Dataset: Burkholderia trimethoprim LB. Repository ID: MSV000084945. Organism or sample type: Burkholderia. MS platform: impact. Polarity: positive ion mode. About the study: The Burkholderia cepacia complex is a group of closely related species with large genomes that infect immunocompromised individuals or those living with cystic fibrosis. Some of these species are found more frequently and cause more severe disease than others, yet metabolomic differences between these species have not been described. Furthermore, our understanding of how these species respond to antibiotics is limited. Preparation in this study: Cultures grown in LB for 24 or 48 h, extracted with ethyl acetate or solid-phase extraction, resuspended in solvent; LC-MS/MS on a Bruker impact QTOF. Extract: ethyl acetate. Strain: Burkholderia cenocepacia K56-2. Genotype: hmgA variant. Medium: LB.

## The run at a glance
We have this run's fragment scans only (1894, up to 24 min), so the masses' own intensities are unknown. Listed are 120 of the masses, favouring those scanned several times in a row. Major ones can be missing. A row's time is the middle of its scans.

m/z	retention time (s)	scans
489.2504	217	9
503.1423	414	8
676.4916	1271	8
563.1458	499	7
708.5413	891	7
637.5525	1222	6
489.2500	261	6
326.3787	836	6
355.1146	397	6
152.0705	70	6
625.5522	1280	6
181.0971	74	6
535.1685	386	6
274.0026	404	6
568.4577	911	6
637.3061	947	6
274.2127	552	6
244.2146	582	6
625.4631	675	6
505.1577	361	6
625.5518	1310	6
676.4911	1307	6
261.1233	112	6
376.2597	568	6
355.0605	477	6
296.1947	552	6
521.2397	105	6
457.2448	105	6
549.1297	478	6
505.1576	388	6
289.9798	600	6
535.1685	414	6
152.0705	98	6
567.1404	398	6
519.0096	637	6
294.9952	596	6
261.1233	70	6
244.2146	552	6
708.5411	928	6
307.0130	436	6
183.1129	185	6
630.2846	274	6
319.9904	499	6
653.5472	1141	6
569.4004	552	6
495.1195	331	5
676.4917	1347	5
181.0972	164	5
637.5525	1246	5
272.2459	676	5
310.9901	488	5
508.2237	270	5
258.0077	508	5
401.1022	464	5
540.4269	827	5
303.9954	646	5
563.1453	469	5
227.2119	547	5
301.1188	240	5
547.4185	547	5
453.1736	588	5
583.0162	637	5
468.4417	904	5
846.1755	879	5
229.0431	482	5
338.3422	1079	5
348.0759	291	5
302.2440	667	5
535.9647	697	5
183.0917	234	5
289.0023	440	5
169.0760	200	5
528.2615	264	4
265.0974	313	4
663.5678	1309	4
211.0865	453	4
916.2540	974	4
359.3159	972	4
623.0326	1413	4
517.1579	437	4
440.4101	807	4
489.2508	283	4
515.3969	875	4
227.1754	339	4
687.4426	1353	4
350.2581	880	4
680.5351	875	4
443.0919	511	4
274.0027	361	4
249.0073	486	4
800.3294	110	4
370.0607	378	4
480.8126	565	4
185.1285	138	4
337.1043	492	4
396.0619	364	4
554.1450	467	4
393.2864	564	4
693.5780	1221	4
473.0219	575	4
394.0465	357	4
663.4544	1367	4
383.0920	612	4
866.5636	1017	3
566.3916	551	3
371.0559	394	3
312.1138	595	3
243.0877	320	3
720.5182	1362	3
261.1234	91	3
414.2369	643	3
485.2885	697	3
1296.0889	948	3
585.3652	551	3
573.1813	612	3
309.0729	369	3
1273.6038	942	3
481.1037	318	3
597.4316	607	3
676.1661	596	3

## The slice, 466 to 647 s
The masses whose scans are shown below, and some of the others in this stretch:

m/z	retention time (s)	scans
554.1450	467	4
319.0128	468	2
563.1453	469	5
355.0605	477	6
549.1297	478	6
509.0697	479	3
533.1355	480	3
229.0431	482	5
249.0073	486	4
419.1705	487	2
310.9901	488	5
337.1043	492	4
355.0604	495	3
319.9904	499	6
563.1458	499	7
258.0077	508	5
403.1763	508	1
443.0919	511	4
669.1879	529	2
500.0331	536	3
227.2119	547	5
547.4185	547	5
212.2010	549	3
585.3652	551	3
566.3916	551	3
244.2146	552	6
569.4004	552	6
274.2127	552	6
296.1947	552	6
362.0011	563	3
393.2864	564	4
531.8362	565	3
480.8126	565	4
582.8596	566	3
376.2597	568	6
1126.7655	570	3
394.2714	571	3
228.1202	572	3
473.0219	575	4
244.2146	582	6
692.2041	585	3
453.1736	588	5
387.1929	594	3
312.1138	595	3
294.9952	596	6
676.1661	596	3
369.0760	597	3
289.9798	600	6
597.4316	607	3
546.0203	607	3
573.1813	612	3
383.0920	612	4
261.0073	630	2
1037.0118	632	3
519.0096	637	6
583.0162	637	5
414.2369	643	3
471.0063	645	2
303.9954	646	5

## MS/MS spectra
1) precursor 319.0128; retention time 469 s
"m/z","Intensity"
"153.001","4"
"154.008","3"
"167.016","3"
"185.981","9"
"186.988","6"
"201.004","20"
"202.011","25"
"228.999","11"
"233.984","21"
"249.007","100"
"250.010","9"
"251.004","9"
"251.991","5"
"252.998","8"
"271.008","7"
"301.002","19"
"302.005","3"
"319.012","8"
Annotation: Likely iron adduct ion: FeC13H13NO5+. Estimated probability 0.56.

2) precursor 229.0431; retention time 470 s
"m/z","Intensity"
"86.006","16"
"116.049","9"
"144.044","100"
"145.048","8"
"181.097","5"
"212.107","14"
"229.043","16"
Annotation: Likely formula C12H8N2OS ([M+H]+, ion C12H9N2OS+). Estimated probability 0.99.
Fragment ions: m/z 86.006 C3H4NS+ | m/z 116.049 C8H6N+ | m/z 144.044 C9H6NO+ (C3H3NS lost) | m/z 229.043 C12H9N2OS+ precursor

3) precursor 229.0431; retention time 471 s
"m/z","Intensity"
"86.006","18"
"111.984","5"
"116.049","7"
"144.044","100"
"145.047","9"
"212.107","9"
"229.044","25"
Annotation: Likely formula C12H8N2OS ([M+H]+, ion C12H9N2OS+). Estimated probability 1.00. Class: Indoles and derivatives.
Fragment ions: m/z 86.006 C3H4NS+ | m/z 111.984 C4H2NOS+ | m/z 116.049 C8H6N+ | m/z 144.044 C9H6NO+ (C3H3NS lost) | m/z 229.044 C12H9N2OS+ precursor

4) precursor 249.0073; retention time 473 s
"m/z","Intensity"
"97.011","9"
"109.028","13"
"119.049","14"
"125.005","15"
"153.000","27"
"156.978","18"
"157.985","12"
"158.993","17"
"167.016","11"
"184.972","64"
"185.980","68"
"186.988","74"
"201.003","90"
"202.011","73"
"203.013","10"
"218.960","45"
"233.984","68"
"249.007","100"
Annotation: Likely formula C9H12O2S3 ([M+H]+, ion C9H13O2S3+). Estimated probability 1.00.
Fragment ions: m/z 97.011 C5H5S+ | m/z 109.028 C6H5O2+ | m/z 119.049 C8H7O+ | m/z 125.005 C6H5OS+ | m/z 153.000 C7H5O2S+ | m/z 156.978 C6H5OS2+ (C3H8OS lost) | m/z 157.985 C6H6OS2+• | m/z 158.993 C6H7OS2+ (C3H6OS lost) | m/z 167.016 C8H7O2S+ | m/z 184.972 C7H5O2S2+ | m/z 185.980 C7H6O2S2+• | m/z 186.988 C7H7O2S2+ (C2H6S lost) | m/z 201.003 C8H9O2S2+ (CH4S lost) | m/z 202.011 C8H10O2S2+• | m/z 218.960 C7H7O2S3+ (C2H6 lost) | m/z 233.984 C8H10O2S3+• | m/z 249.007 C9H13O2S3+ precursor

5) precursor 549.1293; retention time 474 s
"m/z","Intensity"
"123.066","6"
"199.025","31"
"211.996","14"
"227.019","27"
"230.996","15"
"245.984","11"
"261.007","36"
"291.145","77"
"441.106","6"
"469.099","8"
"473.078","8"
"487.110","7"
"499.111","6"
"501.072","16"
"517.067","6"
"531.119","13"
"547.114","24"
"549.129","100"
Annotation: Formula only (level 4): ion C21H19F2N8O8+; adduct uncertain.
Fragment ions: m/z 123.066 C5H7N4+ | m/z 261.007 C7H3F2N4O5+ | m/z 469.099 C19H14FN8O6+ (C2H5FO2 lost) | m/z 473.078 C20H13F2N5O7+• | m/z 487.110 C19H16FN8O7+ (C2H3FO lost) | m/z 531.119 C21H17F2N8O7+ (H2O lost) | m/z 549.129 C21H19F2N8O8+ precursor

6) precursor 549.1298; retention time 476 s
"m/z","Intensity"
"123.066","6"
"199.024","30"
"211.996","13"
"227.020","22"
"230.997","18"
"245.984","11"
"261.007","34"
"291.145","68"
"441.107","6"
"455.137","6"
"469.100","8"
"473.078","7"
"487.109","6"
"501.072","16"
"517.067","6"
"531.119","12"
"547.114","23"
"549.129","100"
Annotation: The ion is best explained as C18H20F3N8O9+.
Fragment ions: m/z 123.066 C5H7N4+ | m/z 469.100 C16H15F2N8O7+ (C2H5FO2 lost) | m/z 473.078 C15H12F3N8O7+ (C3H8O2 lost) | m/z 501.072 C16H12F3N8O8+ | m/z 531.119 C18H18F3N8O8+ (H2O lost) | m/z 549.129 C18H20F3N8O9+ precursor

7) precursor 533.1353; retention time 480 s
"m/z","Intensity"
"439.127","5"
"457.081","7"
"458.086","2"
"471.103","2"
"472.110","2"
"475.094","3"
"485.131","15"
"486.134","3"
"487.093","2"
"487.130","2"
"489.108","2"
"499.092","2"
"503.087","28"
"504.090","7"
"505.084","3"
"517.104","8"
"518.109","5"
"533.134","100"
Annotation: Tentative formulas, best first: C26H26N2NaO7S+, score 0.19. Losses from the precursor: CH4S to 485.131.

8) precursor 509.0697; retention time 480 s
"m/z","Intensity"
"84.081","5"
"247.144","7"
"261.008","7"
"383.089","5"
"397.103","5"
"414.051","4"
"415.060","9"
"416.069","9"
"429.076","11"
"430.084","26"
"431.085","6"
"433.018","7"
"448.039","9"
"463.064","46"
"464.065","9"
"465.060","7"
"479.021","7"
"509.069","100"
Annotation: Losses from the precursor: CH2O2 to 463.064. By mass alone: 84.081 C5H10N+.

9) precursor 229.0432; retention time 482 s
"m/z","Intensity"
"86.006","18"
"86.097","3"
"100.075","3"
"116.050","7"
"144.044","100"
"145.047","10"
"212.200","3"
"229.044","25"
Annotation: Likely formula C12H8N2OS ([M+H]+, ion C12H9N2OS+). Estimated probability 1.00.
Fragment ions: m/z 86.006 C3H4NS+ | m/z 116.050 C8H6N+ | m/z 144.044 C9H6NO+ (C3H3NS lost) | m/z 229.044 C12H9N2OS+ precursor

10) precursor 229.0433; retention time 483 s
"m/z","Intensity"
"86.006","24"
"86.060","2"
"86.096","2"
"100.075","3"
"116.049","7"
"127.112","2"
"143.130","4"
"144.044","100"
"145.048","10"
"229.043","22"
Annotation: Likely formula C12H8N2OS ([M+H]+, ion C12H9N2OS+). Estimated probability 1.00. Class: Indoles and derivatives.
Fragment ions: m/z 86.006 C3H4NS+ | m/z 116.049 C8H6N+ | m/z 144.044 C9H6NO+ (C3H3NS lost) | m/z 229.043 C12H9N2OS+ precursor

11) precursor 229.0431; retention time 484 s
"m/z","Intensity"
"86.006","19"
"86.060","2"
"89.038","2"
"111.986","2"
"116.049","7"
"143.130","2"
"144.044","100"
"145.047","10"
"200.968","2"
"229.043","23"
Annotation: Likely formula C12H8N2OS ([M+H]+, ion C12H9N2OS+). Estimated probability 1.00.
Fragment ions: m/z 86.006 C3H4NS+ | m/z 116.049 C8H6N+ | m/z 144.044 C9H6NO+ (C3H3NS lost) | m/z 229.043 C12H9N2OS+ precursor

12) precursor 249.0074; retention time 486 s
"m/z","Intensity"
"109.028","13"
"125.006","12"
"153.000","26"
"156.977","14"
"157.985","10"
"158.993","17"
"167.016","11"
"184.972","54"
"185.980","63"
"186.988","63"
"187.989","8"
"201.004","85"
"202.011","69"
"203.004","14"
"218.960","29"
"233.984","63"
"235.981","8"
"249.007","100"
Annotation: Likely formula C9H12O2S3 ([M+H]+, ion C9H13O2S3+). Estimated probability 1.00. Class: Phenols.
Fragment ions: m/z 109.028 C6H5O2+ | m/z 125.006 C6H5OS+ | m/z 153.000 C7H5O2S+ | m/z 156.977 C6H5OS2+ (C3H8OS lost) | m/z 157.985 C6H6OS2+• | m/z 158.993 C6H7OS2+ (C3H6OS lost) | m/z 167.016 C8H7O2S+ | m/z 184.972 C7H5O2S2+ | m/z 185.980 C7H6O2S2+• | m/z 186.988 C7H7O2S2+ (C2H6S lost) | m/z 201.004 C8H9O2S2+ (CH4S lost) | m/z 202.011 C8H10O2S2+• | m/z 218.960 C7H7O2S3+ (C2H6 lost) | m/z 233.984 C8H10O2S3+• | m/z 249.007 C9H13O2S3+ precursor

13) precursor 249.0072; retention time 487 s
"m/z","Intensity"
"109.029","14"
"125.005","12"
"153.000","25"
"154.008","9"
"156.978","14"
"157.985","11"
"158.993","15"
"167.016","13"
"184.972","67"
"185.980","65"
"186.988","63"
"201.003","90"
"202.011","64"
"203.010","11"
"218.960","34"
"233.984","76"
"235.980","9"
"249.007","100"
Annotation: Likely formula C9H12O2S3 ([M+H]+, ion C9H13O2S3+). Estimated probability 1.00. Class: Phenols.
Fragment ions: m/z 109.029 C6H5O2+ | m/z 125.005 C6H5OS+ | m/z 153.000 C7H5O2S+ | m/z 154.008 C7H6O2S+• | m/z 156.978 C6H5OS2+ (C3H8OS lost) | m/z 157.985 C6H6OS2+• | m/z 158.993 C6H7OS2+ (C3H6OS lost) | m/z 167.016 C8H7O2S+ | m/z 184.972 C7H5O2S2+ | m/z 185.980 C7H6O2S2+• | m/z 186.988 C7H7O2S2+ (C2H6S lost) | m/z 201.003 C8H9O2S2+ (CH4S lost) | m/z 202.011 C8H10O2S2+• | m/z 218.960 C7H7O2S3+ (C2H6 lost) | m/z 233.984 C8H10O2S3+• | m/z 249.007 C9H13O2S3+ precursor

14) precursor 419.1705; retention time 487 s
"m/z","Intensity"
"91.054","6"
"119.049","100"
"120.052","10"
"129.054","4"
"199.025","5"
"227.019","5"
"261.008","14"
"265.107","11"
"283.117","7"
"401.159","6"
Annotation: Likely formula C22H26O8 ([M+H]+, ion C22H27O8+). Estimated probability 0.91.
Fragment ions: m/z 91.054 C7H7+ | m/z 119.049 C8H7O+ | m/z 265.107 C14H17O5+ | m/z 283.117 C14H19O6+ | m/z 401.159 C22H25O7+ (H2O lost)

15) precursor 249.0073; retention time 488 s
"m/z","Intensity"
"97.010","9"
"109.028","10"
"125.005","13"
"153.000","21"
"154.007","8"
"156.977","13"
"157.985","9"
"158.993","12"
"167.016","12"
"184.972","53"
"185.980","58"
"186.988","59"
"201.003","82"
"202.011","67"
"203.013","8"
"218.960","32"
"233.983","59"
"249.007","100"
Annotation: Likely formula C9H12O2S3 ([M+H]+, ion C9H13O2S3+). Estimated probability 1.00. Class: Phenols.
Fragment ions: m/z 97.010 C5H5S+ | m/z 109.028 C6H5O2+ | m/z 125.005 C6H5OS+ | m/z 153.000 C7H5O2S+ | m/z 154.007 C7H6O2S+• | m/z 156.977 C6H5OS2+ (C3H8OS lost) | m/z 157.985 C6H6OS2+• | m/z 158.993 C6H7OS2+ (C3H6OS lost) | m/z 167.016 C8H7O2S+ | m/z 184.972 C7H5O2S2+ | m/z 185.980 C7H6O2S2+• | m/z 186.988 C7H7O2S2+ (C2H6S lost) | m/z 201.003 C8H9O2S2+ (CH4S lost) | m/z 202.011 C8H10O2S2+• | m/z 218.960 C7H7O2S3+ (C2H6 lost) | m/z 233.983 C8H10O2S3+• | m/z 249.007 C9H13O2S3+ precursor

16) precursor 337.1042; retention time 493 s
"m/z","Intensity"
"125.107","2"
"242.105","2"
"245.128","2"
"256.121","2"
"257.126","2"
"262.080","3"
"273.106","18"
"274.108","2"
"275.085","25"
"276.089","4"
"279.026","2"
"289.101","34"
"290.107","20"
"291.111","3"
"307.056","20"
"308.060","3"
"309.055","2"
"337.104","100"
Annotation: Tentative formulas, best first: C16H21N2O2S2+, score 0.66. Top candidate: [M+H]+ of C16H20N2O2S2. Assuming C16H21N2O2S2+: assigned ions: 307.056 C14H15N2O2S2+, 289.101 C15H17N2O2S+, 279.026 C12H11N2O2S2+, 275.085 C14H15N2O2S+, 273.106 C15H17N2OS+, 245.128 C14H17N2O2+, 125.107 C7H13N2+. Losses from the precursor: CH4S to 289.101.

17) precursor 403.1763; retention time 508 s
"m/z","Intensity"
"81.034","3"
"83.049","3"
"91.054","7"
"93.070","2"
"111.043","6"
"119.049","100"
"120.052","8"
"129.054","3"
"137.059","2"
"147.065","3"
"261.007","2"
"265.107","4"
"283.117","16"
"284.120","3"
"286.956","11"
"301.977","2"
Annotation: Likely formula C22H26O7 ([M+H]+, ion C22H27O7+). Estimated probability 0.90. Class: Benzene and substituted derivatives.
Fragment ions: m/z 91.054 C7H7+ | m/z 111.043 C6H7O2+ | m/z 119.049 C8H7O+ | m/z 283.117 C14H19O6+

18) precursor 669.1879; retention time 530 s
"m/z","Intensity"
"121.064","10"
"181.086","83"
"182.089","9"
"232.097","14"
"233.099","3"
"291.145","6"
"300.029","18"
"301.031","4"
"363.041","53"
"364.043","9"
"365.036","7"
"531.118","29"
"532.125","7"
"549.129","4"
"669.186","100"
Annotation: Tentative formulas, best first: C23H39N2NaO17P+, score 0.19. By mass alone: 121.064 C8H9O+.

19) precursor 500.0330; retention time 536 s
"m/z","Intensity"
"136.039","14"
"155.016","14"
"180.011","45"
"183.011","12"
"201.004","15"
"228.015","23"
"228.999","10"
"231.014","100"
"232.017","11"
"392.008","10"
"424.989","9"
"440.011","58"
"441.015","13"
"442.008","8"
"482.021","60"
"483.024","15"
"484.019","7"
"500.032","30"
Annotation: Losses from the precursor: H2O to 482.021, C2H4O2 to 440.011.

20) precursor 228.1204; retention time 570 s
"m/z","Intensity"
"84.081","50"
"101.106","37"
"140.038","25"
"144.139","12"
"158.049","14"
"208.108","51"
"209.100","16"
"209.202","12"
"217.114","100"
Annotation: By mass alone: 144.139 C8H18NO+, 84.081 C5H10N+.

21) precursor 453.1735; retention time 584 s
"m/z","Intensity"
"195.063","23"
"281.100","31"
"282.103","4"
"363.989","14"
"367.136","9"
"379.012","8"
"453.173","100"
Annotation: Likely formula C20H30O10 ([M+Na]+, ion C20H30NaO10+). Estimated probability 0.96. Class: Carboxylic acids and derivatives.
Fragment ions: m/z 195.063 C8H12NaO4+ | m/z 281.100 C12H18NaO6+ | m/z 367.136 C16H24NaO8+ (C4H6O2 lost) | m/z 453.173 C20H30NaO10+ precursor
Structure candidates for C20H30O10 [M+Na]+, most likely first: CC1CC(=O)OC(C)CC(=O)OC(C)CC(=O)OC(C)CC(=O)OC(C)CC(=O)O1, p=0.51 | CCC1OC(=O)C(CC)OC(=O)C(CC)OC(=O)C(CC)OC(=O)C(CC)OC1=O, p=0.04 | not listed, p=0.45

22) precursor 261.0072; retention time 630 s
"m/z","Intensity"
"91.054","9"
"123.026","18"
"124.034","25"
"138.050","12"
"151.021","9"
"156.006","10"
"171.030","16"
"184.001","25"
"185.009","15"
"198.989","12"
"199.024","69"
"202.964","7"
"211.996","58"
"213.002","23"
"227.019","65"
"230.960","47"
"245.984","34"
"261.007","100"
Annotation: The ion is C10H13O2S3+. Estimated probability 1.00.
Fragment ions: m/z 91.054 C7H7+ | m/z 123.026 C7H7S+ | m/z 124.034 C7H8S+• | m/z 138.050 C8H10S+• | m/z 151.021 C8H7OS+ | m/z 156.006 C7H8S2+• | m/z 171.030 C8H11S2+ (C2H2O2S lost) | m/z 184.001 C8H8OS2+• | m/z 185.009 C8H9OS2+ (C2H4OS lost) | m/z 199.024 C9H11OS2+ (CH2OS lost) | m/z 202.964 C7H7OS3+ (C3H6O lost) | m/z 211.996 C9H8O2S2+• | m/z 227.019 C10H11O2S2+ (H2S lost) | m/z 230.960 C8H7O2S3+ (C2H6 lost) | m/z 245.984 C9H10O2S3+• | m/z 261.007 C10H13O2S3+ precursor

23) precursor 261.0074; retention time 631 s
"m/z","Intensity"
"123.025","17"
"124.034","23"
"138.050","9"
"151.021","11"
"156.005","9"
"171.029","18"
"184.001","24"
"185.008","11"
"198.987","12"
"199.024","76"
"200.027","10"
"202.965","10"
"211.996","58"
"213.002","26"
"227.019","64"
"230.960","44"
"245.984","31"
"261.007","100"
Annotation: Likely formula C10H12O2S3 ([M+H]+, ion C10H13O2S3+). Estimated probability 1.00. Class: Organooxygen compounds.
Fragment ions: m/z 124.034 C7H8S+• | m/z 138.050 C8H10S+• | m/z 151.021 C8H7OS+ | m/z 171.029 C8H11S2+ (C2H2O2S lost) | m/z 184.001 C8H8OS2+• | m/z 185.008 C8H9OS2+ (C2H4OS lost) | m/z 198.987 C8H7O2S2+ (C2H6S lost) | m/z 199.024 C9H11OS2+ (CH2OS lost) | m/z 202.965 C7H7OS3+ (C3H6O lost) | m/z 211.996 C9H8O2S2+• | m/z 227.019 C10H11O2S2+ (H2S lost) | m/z 230.960 C8H7O2S3+ (C2H6 lost) | m/z 245.984 C9H10O2S3+• | m/z 261.007 C10H13O2S3+ precursor

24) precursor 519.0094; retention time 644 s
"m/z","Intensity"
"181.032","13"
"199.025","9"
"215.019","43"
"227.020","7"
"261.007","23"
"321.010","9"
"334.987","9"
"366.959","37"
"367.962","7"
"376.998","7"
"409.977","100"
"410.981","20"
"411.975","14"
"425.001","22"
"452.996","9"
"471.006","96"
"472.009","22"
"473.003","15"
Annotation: Losses from the precursor: CH2O2 to 473.003, CH4S to 471.006.

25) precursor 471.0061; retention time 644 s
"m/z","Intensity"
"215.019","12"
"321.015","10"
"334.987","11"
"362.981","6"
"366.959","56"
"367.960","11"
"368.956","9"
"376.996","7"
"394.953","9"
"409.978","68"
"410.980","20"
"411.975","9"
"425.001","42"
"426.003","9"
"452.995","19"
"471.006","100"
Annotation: Likely inorganic or metal-containing ion. Estimated probability 0.80.

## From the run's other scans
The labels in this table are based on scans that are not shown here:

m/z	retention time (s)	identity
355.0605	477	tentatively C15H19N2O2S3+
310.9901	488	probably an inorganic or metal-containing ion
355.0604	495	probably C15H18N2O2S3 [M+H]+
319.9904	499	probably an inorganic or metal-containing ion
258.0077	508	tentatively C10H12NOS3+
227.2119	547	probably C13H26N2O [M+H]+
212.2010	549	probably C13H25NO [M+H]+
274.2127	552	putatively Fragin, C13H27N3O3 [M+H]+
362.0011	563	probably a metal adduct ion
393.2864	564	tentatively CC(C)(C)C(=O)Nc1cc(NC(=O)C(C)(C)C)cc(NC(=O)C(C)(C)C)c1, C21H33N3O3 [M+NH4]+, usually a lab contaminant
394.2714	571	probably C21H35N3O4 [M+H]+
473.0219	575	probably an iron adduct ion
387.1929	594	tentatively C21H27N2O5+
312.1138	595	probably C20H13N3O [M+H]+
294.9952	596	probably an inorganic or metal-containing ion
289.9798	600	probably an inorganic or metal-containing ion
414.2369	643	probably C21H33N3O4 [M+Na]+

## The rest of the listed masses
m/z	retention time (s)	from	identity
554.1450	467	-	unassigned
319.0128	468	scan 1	probably an iron adduct ion
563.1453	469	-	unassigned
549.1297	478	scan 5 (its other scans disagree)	C21H19F2N8O8+
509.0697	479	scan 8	unassigned
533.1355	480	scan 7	unassigned
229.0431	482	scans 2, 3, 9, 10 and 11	probably C12H8N2OS [M+H]+
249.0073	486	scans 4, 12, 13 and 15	probably C9H12O2S3 [M+H]+
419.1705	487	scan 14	probably C22H26O8 [M+H]+
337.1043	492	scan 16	unassigned
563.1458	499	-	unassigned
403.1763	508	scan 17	probably C22H26O7 [M+H]+
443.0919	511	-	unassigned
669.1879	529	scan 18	unassigned
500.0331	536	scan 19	unassigned
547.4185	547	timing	probably [2M+H]+ of the molecule that gives 274.2127 (putatively Fragin)
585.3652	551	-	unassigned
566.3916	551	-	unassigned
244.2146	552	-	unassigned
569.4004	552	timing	probably [2M+Na]+ of the molecule that gives 274.2127 (putatively Fragin)
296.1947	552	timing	probably [M+Na]+ of the molecule that gives 274.2127 (putatively Fragin)
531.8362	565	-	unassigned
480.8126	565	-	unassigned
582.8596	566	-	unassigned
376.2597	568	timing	probably [M+H]+ of the molecule that gives 393.2864 (C21H33N3O3), usually a lab contaminant
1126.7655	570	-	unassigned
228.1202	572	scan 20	unassigned
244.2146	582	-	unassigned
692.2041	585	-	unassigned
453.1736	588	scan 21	probably C20H30O10 [M+Na]+
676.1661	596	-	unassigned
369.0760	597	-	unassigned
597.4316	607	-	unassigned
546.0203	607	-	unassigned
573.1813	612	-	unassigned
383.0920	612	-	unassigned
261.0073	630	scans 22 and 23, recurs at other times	probably C10H12O2S3 [M+H]+ (perhaps background, or a peak's tail)
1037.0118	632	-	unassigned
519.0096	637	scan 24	unassigned
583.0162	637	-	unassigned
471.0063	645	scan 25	probably an inorganic or metal-containing ion
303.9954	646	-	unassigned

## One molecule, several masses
- At 552 s, 4 masses probably come from one molecule, putatively Fragin (C13H27N3O3): 274.2127 [M+H]+, 296.1947 [M+Na]+, 547.4185 [2M+H]+ and 569.4004 [2M+Na]+.
- At 564 s, 2 masses probably come from one molecule, tentatively CC(C)(C)C(=O)Nc1cc(NC(=O)C(C)(C)C)cc(NC(=O)C(C)(C)C)c1 (C21H33N3O3), usually a lab contaminant: 393.2864 [M+NH4]+ and 376.2597 [M+H]+.